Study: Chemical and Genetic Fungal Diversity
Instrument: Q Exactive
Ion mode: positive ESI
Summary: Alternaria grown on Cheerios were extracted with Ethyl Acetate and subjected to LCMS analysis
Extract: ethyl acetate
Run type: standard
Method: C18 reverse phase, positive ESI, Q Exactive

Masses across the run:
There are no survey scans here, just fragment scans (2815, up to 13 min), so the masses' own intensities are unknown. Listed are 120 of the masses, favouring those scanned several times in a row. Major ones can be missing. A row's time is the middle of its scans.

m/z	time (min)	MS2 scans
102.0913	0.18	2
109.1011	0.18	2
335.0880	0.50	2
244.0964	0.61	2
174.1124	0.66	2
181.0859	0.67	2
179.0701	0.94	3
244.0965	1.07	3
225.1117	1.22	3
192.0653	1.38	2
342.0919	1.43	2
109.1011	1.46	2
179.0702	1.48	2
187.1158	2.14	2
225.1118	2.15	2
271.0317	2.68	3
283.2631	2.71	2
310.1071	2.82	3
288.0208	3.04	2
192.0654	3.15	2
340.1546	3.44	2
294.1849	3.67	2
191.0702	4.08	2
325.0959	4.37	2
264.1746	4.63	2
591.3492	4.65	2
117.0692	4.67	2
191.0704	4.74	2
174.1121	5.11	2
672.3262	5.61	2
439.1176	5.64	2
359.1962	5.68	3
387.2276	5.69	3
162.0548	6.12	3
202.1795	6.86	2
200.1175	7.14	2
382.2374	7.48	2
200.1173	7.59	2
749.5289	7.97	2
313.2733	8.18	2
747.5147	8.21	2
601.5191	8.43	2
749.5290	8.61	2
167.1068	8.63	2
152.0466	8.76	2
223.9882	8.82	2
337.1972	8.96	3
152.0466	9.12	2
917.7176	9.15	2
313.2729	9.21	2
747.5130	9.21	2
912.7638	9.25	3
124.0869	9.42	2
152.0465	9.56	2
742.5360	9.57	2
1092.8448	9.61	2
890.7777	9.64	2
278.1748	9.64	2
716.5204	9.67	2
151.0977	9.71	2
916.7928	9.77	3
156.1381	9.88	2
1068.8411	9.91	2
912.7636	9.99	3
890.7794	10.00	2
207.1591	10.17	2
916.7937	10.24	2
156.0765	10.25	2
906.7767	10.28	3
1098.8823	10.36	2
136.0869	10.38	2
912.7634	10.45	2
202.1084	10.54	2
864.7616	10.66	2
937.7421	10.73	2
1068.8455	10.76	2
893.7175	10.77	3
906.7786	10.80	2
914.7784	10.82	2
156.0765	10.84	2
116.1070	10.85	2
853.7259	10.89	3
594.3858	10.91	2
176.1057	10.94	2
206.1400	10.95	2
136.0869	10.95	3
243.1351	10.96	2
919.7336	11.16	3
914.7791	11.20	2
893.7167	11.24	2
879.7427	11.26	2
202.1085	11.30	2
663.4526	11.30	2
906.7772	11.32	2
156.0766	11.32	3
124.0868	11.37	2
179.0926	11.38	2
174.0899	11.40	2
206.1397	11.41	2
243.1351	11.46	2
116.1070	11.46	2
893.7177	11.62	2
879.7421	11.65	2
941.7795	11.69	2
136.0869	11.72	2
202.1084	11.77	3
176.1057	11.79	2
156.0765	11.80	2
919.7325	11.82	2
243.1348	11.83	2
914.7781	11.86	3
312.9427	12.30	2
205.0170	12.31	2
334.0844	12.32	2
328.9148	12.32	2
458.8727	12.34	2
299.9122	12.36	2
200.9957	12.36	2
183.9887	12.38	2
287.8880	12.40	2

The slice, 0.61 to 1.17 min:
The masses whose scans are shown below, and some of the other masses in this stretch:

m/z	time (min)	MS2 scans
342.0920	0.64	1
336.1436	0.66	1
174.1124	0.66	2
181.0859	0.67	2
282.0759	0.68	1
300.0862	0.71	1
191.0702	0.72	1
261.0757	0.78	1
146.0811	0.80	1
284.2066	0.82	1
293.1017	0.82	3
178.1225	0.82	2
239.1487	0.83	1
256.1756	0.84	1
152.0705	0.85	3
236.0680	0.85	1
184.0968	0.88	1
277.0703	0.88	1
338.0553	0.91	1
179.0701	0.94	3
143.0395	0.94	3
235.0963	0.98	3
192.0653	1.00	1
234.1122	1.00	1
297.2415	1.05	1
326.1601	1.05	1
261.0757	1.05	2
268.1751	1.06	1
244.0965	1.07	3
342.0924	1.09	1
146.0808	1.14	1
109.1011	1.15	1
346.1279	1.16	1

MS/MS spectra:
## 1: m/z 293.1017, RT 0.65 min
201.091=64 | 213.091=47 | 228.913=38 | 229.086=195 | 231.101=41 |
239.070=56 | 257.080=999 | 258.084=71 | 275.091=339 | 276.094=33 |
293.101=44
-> C15H16O6, seen as [M+H]+. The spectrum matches Altenuene, COc1cc(O)c2c(c1)C1=CC(O)C(O)CC1(C)OC2=O (MSI level 2).
Peak formulas, by exact mass: 293.101: C15H17O6+ precursor | 275.091: C15H15O5+ (H2O lost) | 257.080: C15H13O4+ (2 H2O lost) | 239.070: C15H11O3+ (3 H2O lost) | 231.101: C14H15O3+ (CH2O3 lost) | 229.086: C14H13O3+ (CH2O2 + H2O lost) | 213.091: C14H13O2+ (CH4O4 lost)

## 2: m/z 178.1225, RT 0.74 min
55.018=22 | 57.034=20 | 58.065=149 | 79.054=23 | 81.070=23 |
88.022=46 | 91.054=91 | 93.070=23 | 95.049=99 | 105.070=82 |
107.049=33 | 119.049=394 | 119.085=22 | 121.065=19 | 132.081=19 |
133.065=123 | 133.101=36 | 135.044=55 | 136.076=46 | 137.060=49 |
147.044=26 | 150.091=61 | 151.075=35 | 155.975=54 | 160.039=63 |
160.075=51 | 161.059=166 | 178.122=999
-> The ion is C11H16NO+. (p = 0.96).
Chance of each structure for C11H16NO [M]+: (2-formylphenyl)methyl-trimethylazanium, C[N+](C)(C)Cc1ccccc1C=O (25%) | trimethyl(phenacyl)azanium, C[N+](C)(C)CC(=O)c1ccccc1 (4%) | (3-formylphenyl)methyl-trimethylazanium, C[N+](C)(C)Cc1cccc(C=O)c1 (3%) | other (68%)
Peak formulas, by exact mass: 178.122: C11H16NO+ precursor | 150.091: C9H12NO+ (C2H4 lost) | 136.076: C8H10NO+ (C3H6 lost) | 133.101: C10H13+ (CH3NO lost) | 133.065: C9H9O+ (C2H7N lost) | 132.081: C9H10N+ (C2H6O lost) | 121.065: C8H9O+ (C3H7N lost) | 119.085: C9H11+ (C2H5NO lost) | 119.049: C8H7O+ (C3H9N lost) | 107.049: C7H7O+ (C4H9N lost) | 105.070: C8H9+ (C3H7NO lost) | 95.049: C6H7O+ (C5H9N lost) | 93.070: C7H9+ (C4H7NO lost) | 91.054: C7H7+ (C4H9NO lost) | 81.070: C6H9+ (C5H7NO lost) | 79.054: C6H7+ (C5H9NO lost) | 58.065: C3H8N+ | 57.034: C3H5O+ | 55.018: C3H3O+

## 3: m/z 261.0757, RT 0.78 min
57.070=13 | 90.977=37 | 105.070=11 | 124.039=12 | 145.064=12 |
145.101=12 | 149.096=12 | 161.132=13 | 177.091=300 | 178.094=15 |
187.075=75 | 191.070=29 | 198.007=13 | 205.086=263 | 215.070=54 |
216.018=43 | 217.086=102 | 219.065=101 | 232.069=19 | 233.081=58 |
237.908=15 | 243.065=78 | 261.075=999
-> C14H13O5+; most likely C14H12O5 as [M+H]+. No structure assigned. (p = 0.72).
Chance of each structure for C14H12O5 [M+H]+: COc1cc(O)c2c(=O)oc3c(c2c1)C(=O)CC3C (6%) | 1-deoxyrubralactone, COc1cc(O)c2c(=O)oc3c(c2c1)C(C)CC3=O (6%) | 6-hydroxy-2,3,8-trimethyl-4-oxochromene-5,7-dicarbaldehyde, Cc1oc2c(C)c(C=O)c(O)c(C=O)c2c(=O)c1C (4%) | other (84%)
Peak formulas, by exact mass: 261.075: C14H13O5+ precursor | 243.065: C14H11O4+ (H2O lost) | 233.081: C13H13O4+ (CO lost) | 219.065: C12H11O4+ (C2H2O lost) | 217.086: C13H13O3+ (CO2 lost) | 215.070: C13H11O3+ (CH2O2 lost) | 205.086: C12H13O3+ (C2O2 lost) | 191.070: C11H11O3+ (C3H2O2 lost) | 187.075: C12H11O2+ (C2H2O3 lost) | 177.091: C11H13O2+ (C3O3 lost) | 145.101: C11H13+

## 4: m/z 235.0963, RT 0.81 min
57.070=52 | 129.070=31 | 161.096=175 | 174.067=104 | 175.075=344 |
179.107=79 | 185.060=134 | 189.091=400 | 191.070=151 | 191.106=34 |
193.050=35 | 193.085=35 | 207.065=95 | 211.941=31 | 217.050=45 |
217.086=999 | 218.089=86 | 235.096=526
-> C13H15O4+; most likely C13H14O4 as [M+H]+. No structure assigned. (p = 0.83).
Peak formulas, by exact mass: 235.096: C13H15O4+ precursor | 217.086: C13H13O3+ (H2O lost) | 207.065: C11H11O4+ (C2H4 lost) | 191.070: C11H11O3+ (C2H4O lost) | 189.091: C12H13O2+ (CH2O2 lost) | 185.060: C12H9O2+ | 179.107: C11H15O2+ (C2O2 lost) | 175.075: C11H11O2+ (C2H4O2 lost) | 174.067: C11H10O2+• | 161.096: C11H13O+ (C2H2O3 lost) | 57.070: C4H9+

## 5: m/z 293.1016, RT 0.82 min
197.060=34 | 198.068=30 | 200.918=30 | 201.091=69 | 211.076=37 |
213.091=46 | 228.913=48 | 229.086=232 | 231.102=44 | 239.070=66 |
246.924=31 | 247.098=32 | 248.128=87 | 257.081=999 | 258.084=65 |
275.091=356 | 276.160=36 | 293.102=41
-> Tentative: Altenuene (C15H16O6, [M+H]+), COc1cc(O)c2c(c1)C1=CC(O)C(O)CC1(C)OC2=O, or a close isomer. (Organoheterocyclic compounds / Benzopyrans).
Peak formulas, by exact mass: 293.102: C15H17O6+ precursor | 275.091: C15H15O5+ (H2O lost) | 257.081: C15H13O4+ (2 H2O lost) | 239.070: C15H11O3+ (3 H2O lost) | 231.102: C14H15O3+ (CH2O3 lost) | 229.086: C14H13O3+ (CH2O2 + H2O lost) | 213.091: C14H13O2+ (CH4O4 lost) | 211.076: C14H11O2+ | 201.091: C13H13O2+ (C2H4O4 lost) | 197.060: C13H9O2+

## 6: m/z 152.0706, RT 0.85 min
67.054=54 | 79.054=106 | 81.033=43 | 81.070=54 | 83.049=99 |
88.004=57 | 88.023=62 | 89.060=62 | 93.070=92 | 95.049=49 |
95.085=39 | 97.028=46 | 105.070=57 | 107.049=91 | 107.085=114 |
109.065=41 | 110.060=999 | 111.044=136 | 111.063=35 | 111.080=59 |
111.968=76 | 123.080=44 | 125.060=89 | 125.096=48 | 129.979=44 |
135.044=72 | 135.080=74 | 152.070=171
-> The ion is C8H10NO2+. (p = 1.00).
Peak formulas, by exact mass: 152.070: C8H10NO2+ precursor | 135.044: C8H7O2+ (NH3 lost) | 125.060: C7H9O2+ (HCN lost) | 111.044: C6H7O2+ (C2H3N lost) | 110.060: C6H8NO+ (C2H2O lost) | 109.065: C7H9O+ (HNCO lost) | 107.049: C7H7O+ (CH3NO lost) | 97.028: C5H5O2+ (C3H5N lost) | 95.049: C6H7O+ (C2H3NO lost) | 93.070: C7H9+ (CHNO2 lost) | 83.049: C5H7O+ (C3H3NO lost) | 81.070: C6H9+ (C2HNO2 lost) | 81.033: C5H5O+ (C3H5NO lost) | 79.054: C6H7+ (C2H3NO2 lost) | 67.054: C5H7+ (C3H3NO2 lost)

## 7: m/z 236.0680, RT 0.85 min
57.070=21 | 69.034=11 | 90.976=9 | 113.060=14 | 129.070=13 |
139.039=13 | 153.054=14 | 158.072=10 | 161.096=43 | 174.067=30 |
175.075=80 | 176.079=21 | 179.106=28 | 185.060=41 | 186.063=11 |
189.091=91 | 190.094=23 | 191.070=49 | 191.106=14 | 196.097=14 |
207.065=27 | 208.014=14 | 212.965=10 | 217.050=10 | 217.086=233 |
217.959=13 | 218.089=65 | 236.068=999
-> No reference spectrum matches. Formula: undetermined. Low-mass fragments fit 153.054 C8H9O3+, 139.039 C7H7O3+, 129.070 C10H9+, 113.060 C6H9O2+, 57.070 C4H9+.

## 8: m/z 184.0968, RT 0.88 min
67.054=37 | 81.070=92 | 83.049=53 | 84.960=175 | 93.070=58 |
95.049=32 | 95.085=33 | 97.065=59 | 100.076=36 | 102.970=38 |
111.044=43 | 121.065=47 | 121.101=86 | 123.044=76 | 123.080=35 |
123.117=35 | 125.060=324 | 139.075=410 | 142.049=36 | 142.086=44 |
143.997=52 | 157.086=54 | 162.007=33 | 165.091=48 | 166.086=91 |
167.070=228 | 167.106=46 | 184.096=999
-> C9H14NO3+; most likely C9H13NO3 as [M+H]+. No structure assigned. (p = 0.92).
Chance of each structure for C9H13NO3 [M+H]+: 3-Aipta, CC(=O)C1=C(O)C(C(C)C)NC1=O (20%) | other (80%)
Peak formulas, by exact mass: 184.096: C9H14NO3+ precursor | 167.070: C9H11O3+ (NH3 lost) | 166.086: C9H12NO2+ (H2O lost) | 157.086: C8H13O3+ (HCN lost) | 142.086: C7H12NO2+ (C2H2O lost) | 142.049: C6H8NO3+ (C3H6 lost) | 139.075: C8H11O2+ (CH3NO lost) | 125.060: C7H9O2+ (C2H5NO lost) | 123.080: C8H11O+ (CH3NO2 lost) | 123.044: C7H7O2+ (C2H7NO lost) | 121.065: C8H9O+ (CH5NO2 lost) | 111.044: C6H7O2+ (C3H7NO lost) | 100.076: C5H10NO+ (C4H4O2 lost) | 97.065: C6H9O+ (C3H5NO2 lost) | 95.085: C7H11+ (C2H3NO3 lost) | 95.049: C6H7O+ (C3H7NO2 lost) | 93.070: C7H9+ (C2H5NO3 lost) | 83.049: C5H7O+ | 81.070: C6H9+ | 67.054: C5H7+

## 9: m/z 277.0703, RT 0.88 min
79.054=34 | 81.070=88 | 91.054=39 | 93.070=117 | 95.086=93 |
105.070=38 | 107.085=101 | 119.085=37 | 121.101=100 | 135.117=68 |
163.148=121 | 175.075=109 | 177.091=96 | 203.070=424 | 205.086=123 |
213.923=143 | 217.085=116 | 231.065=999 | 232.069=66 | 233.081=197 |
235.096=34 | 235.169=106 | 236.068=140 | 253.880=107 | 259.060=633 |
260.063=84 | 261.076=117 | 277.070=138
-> C14H13O6+; most likely C14H12O6 as [M+H]+. No structure assigned. (p = 0.94).
Peak formulas, by exact mass: 277.070: C14H13O6+ precursor | 259.060: C14H11O5+ (H2O lost) | 236.068: C12H12O5+• | 233.081: C13H13O4+ (CO2 lost) | 231.065: C13H11O4+ (CH2O2 lost) | 205.086: C12H13O3+ (C2O3 lost) | 203.070: C12H11O3+ (C2H2O3 lost) | 177.091: C11H13O2+ (C3O4 lost) | 175.075: C11H11O2+ | 93.070: C7H9+ | 81.070: C6H9+

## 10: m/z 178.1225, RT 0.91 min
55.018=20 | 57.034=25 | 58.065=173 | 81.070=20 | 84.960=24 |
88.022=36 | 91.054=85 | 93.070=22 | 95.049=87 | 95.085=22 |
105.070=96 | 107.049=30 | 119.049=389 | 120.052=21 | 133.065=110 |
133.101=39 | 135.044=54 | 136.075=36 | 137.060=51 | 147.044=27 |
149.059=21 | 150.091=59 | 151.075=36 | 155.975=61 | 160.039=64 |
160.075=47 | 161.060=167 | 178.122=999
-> The ion is C11H16NO+. (p = 0.96).
Chance of each structure for C11H16NO [M]+: (2-formylphenyl)methyl-trimethylazanium, C[N+](C)(C)Cc1ccccc1C=O (25%) | trimethyl(phenacyl)azanium, C[N+](C)(C)CC(=O)c1ccccc1 (4%) | (3-formylphenyl)methyl-trimethylazanium, C[N+](C)(C)Cc1cccc(C=O)c1 (3%) | other (68%)
Peak formulas, by exact mass: 178.122: C11H16NO+ precursor | 150.091: C9H12NO+ (C2H4 lost) | 136.075: C8H10NO+ (C3H6 lost) | 133.101: C10H13+ (CH3NO lost) | 133.065: C9H9O+ (C2H7N lost) | 119.049: C8H7O+ (C3H9N lost) | 107.049: C7H7O+ (C4H9N lost) | 105.070: C8H9+ (C3H7NO lost) | 95.085: C7H11+ (C4H5NO lost) | 95.049: C6H7O+ (C5H9N lost) | 93.070: C7H9+ (C4H7NO lost) | 91.054: C7H7+ (C4H9NO lost) | 81.070: C6H9+ (C5H7NO lost) | 58.065: C3H8N+ | 57.034: C3H5O+ | 55.018: C3H3O+

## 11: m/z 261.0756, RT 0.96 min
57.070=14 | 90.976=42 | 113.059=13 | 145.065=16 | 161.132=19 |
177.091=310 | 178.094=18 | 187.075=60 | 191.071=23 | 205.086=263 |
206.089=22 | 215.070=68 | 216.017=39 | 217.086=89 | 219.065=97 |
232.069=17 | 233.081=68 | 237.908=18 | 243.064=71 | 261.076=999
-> C14H13O5+; most likely C14H12O5 as [M+H]+. No structure assigned. (p = 0.72).
Chance of each structure for C14H12O5 [M+H]+: COc1cc(O)c2c(=O)oc3c(c2c1)C(=O)CC3C (6%) | 1-deoxyrubralactone, COc1cc(O)c2c(=O)oc3c(c2c1)C(C)CC3=O (6%) | 6-hydroxy-2,3,8-trimethyl-4-oxochromene-5,7-dicarbaldehyde, Cc1oc2c(C)c(C=O)c(O)c(C=O)c2c(=O)c1C (4%) | other (84%)
Peak formulas, by exact mass: 261.076: C14H13O5+ precursor | 243.064: C14H11O4+ (H2O lost) | 233.081: C13H13O4+ (CO lost) | 219.065: C12H11O4+ (C2H2O lost) | 217.086: C13H13O3+ (CO2 lost) | 215.070: C13H11O3+ (CH2O2 lost) | 205.086: C12H13O3+ (C2O2 lost) | 191.071: C11H11O3+ (C3H2O2 lost) | 187.075: C12H11O2+ (C2H2O3 lost) | 177.091: C11H13O2+ (C3O3 lost) | 145.065: C10H9O+ | 113.059: C6H9O2+

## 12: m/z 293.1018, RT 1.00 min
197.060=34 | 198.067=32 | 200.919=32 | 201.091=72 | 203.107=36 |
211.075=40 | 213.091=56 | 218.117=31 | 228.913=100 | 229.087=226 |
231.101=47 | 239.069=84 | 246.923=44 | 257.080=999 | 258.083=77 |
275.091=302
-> [M+H]+ of Altenuene (C15H16O6); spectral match. COc1cc(O)c2c(c1)C1=CC(O)C(O)CC1(C)OC2=O.
Peak formulas, by exact mass: 275.091: C15H15O5+ (H2O lost) | 257.080: C15H13O4+ (2 H2O lost) | 239.069: C15H11O3+ (3 H2O lost) | 231.101: C14H15O3+ (CH2O3 lost) | 213.091: C14H13O2+ (CH4O4 lost) | 211.075: C14H11O2+ | 203.107: C13H15O2+ (C2H2O4 lost) | 201.091: C13H13O2+ (C2H4O4 lost) | 197.060: C13H9O2+

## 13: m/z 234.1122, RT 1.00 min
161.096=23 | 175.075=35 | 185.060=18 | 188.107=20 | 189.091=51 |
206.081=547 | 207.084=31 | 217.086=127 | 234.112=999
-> The ion is C13H16NO3+. (p = 1.00).
Peak formulas, by exact mass: 234.112: C13H16NO3+ precursor | 217.086: C13H13O3+ (NH3 lost) | 206.081: C11H12NO3+ (C2H4 lost) | 189.091: C12H13O2+ (CH3NO lost) | 175.075: C11H11O2+ (C2H5NO lost) | 161.096: C11H13O+ (C2H3NO2 lost)

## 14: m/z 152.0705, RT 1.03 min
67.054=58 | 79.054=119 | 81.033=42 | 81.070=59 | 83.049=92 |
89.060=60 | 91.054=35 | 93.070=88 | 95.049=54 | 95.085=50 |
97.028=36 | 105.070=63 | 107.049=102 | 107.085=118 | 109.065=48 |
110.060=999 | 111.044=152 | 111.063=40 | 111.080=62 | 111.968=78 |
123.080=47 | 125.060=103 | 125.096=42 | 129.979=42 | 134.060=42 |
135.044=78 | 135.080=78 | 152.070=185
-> The ion is C8H10NO2+. (p = 1.00).
Peak formulas, by exact mass: 152.070: C8H10NO2+ precursor | 135.044: C8H7O2+ (NH3 lost) | 134.060: C8H8NO+ (H2O lost) | 125.060: C7H9O2+ (HCN lost) | 111.044: C6H7O2+ (C2H3N lost) | 110.060: C6H8NO+ (C2H2O lost) | 109.065: C7H9O+ (HNCO lost) | 107.049: C7H7O+ (CH3NO lost) | 95.049: C6H7O+ (C2H3NO lost) | 93.070: C7H9+ (CHNO2 lost) | 83.049: C5H7O+ (C3H3NO lost) | 81.070: C6H9+ (C2HNO2 lost) | 81.033: C5H5O+ (C3H5NO lost) | 79.054: C6H7+ (C2H3NO2 lost) | 67.054: C5H7+ (C3H3NO2 lost)

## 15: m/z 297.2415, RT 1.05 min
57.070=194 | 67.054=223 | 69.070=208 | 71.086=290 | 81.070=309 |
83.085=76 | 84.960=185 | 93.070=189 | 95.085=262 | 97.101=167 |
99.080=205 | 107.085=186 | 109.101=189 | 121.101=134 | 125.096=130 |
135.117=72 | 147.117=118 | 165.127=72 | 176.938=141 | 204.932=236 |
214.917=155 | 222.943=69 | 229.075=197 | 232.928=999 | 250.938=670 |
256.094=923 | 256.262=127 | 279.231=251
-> The ion is C18H33O3+. Much of the strong signal is not assigned to this ion.

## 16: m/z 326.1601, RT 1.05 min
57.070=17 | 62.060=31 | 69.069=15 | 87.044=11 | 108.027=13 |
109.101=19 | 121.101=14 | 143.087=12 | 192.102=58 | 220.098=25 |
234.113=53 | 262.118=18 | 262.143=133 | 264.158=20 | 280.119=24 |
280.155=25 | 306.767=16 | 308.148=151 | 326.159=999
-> Tentative composition C16H24NO6+. (p = 0.60).
Peak formulas, by exact mass: 326.159: C16H24NO6+ precursor | 308.148: C16H22NO5+ (H2O lost) | 280.155: C15H22NO4+ (CH2O2 lost) | 262.143: C15H20NO3+ (CH2O2 + H2O lost) | 234.113: C13H16NO3+ (C3H8O3 lost) | 220.098: C12H14NO3+ | 192.102: C11H14NO2+ | 121.101: C9H13+ | 109.101: C8H13+ | 87.044: C4H7O2+ | 69.069: C5H9+ | 62.060: C2H8NO+ | 57.070: C4H9+

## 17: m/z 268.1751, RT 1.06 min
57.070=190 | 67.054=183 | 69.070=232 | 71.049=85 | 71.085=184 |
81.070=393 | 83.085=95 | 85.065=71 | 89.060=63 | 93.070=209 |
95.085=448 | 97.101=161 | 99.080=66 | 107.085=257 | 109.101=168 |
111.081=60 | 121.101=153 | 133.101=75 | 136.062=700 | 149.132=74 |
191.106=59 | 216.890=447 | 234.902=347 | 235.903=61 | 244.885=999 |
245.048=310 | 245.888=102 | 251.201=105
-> Tentative composition C11H26NO6+. This ion alone may not settle the call. Much of the strong signal is not assigned to this ion.

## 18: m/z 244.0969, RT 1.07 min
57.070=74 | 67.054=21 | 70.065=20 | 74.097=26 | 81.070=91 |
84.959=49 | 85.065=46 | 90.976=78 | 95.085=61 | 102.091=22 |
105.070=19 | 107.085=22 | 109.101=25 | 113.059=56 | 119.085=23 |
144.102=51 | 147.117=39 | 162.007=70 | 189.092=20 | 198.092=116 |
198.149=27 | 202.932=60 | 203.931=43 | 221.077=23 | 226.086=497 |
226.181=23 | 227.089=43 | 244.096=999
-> Tentative composition C14H14NO3+. A better scan would help confirm this. (p = 0.88).
Peak formulas, by exact mass: 244.096: C14H14NO3+ precursor | 226.086: C14H12NO2+ (H2O lost) | 198.092: C13H12NO+ (CH2O2 lost) | 119.085: C9H11+ | 113.059: C6H9O2+ | 107.085: C8H11+ | 85.065: C5H9O+ | 81.070: C6H9+ | 70.065: C4H8N+ | 67.054: C5H7+ | 57.070: C4H9+

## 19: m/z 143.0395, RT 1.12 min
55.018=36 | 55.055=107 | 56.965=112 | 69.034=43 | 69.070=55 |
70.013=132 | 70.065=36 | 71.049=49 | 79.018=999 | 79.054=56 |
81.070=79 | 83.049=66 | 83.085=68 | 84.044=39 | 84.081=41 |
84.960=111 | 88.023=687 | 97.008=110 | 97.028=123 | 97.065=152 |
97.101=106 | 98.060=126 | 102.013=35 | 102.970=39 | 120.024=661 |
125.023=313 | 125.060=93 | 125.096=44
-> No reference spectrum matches. Formula: undetermined. Low-mass fragments fit 98.060 C5H8NO+, 97.065 C6H9O+, 83.049 C5H7O+, 81.070 C6H9+, 79.054 C6H7+, 69.070 C5H9+.

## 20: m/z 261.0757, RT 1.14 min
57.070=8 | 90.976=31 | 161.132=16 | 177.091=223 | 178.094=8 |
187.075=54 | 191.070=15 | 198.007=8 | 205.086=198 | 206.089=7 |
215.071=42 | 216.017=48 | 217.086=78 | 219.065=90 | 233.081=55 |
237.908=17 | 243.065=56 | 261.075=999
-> C14H13O5+; most likely C14H12O5 as [M+H]+. No structure assigned. (p = 0.72).
Chance of each structure for C14H12O5 [M+H]+: COc1cc(O)c2c(=O)oc3c(c2c1)C(=O)CC3C (6%) | 1-deoxyrubralactone, COc1cc(O)c2c(=O)oc3c(c2c1)C(C)CC3=O (6%) | 6-hydroxy-2,3,8-trimethyl-4-oxochromene-5,7-dicarbaldehyde, Cc1oc2c(C)c(C=O)c(O)c(C=O)c2c(=O)c1C (4%) | other (84%)
Peak formulas, by exact mass: 261.075: C14H13O5+ precursor | 243.065: C14H11O4+ (H2O lost) | 233.081: C13H13O4+ (CO lost) | 219.065: C12H11O4+ (C2H2O lost) | 217.086: C13H13O3+ (CO2 lost) | 215.071: C13H11O3+ (CH2O2 lost) | 205.086: C12H13O3+ (C2O2 lost) | 191.070: C11H11O3+ (C3H2O2 lost) | 187.075: C12H11O2+ (C2H2O3 lost) | 177.091: C11H13O2+ (C3O3 lost)

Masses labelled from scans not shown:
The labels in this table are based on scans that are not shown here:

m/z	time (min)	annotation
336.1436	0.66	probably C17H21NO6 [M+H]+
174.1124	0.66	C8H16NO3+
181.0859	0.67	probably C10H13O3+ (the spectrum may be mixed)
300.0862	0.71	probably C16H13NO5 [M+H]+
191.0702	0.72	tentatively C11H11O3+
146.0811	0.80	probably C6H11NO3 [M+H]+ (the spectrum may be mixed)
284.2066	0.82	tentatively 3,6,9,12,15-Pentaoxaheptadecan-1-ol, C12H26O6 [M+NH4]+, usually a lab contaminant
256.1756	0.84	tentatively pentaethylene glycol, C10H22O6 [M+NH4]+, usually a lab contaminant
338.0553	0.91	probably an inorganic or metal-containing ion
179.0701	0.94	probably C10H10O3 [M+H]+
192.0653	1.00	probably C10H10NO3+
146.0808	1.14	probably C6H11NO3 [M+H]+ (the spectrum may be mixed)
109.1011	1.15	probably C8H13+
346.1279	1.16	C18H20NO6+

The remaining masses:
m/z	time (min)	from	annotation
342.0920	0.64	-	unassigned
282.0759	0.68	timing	probably [M+H-H2O]+ of the molecule that gives 300.0862 (C16H13NO5)
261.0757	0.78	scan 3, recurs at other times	probably C14H12O5 [M+H]+ (perhaps background, or a peak's tail)
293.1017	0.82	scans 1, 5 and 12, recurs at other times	putatively Altenuene, C15H16O6 [M+H]+ (perhaps background, or a peak's tail)
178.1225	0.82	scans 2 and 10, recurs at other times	C11H16NO+ (perhaps background, or a peak's tail)
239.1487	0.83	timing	probably [M+H]+ of the molecule that gives 256.1756 (tentatively pentaethylene glycol), usually a lab contaminant
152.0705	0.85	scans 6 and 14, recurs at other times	C8H10NO2+ (perhaps background, or a peak's tail)
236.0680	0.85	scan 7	unassigned
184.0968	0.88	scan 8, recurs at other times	probably C9H13NO3 [M+H]+ (perhaps background, or a peak's tail)
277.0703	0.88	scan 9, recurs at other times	probably C14H12O6 [M+H]+ (perhaps background, or a peak's tail)
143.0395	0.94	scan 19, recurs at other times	unassigned (perhaps background, or a peak's tail)
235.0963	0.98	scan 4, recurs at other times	probably C13H14O4 [M+H]+ (perhaps background, or a peak's tail)
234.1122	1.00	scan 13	C13H16NO3+
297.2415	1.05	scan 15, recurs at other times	probably C18H33O3+ (the spectrum may be mixed) (perhaps background, or a peak's tail)
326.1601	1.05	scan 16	tentatively C16H24NO6+
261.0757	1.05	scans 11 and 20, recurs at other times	probably C14H12O5 [M+H]+ (perhaps background, or a peak's tail)
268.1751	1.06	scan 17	tentatively C11H26NO6+ (the spectrum may be mixed)
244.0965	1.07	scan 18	tentatively C14H14NO3+
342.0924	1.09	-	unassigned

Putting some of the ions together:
- At 0.71 min, 2 masses probably come from one molecule, C16H13NO5: 300.0862 [M+H]+ and 282.0759 [M+H-H2O]+.
- At 0.84 min, 2 masses probably come from one molecule, tentatively pentaethylene glycol (C10H22O6), usually a lab contaminant: 256.1756 [M+NH4]+ and 239.1487 [M+H]+.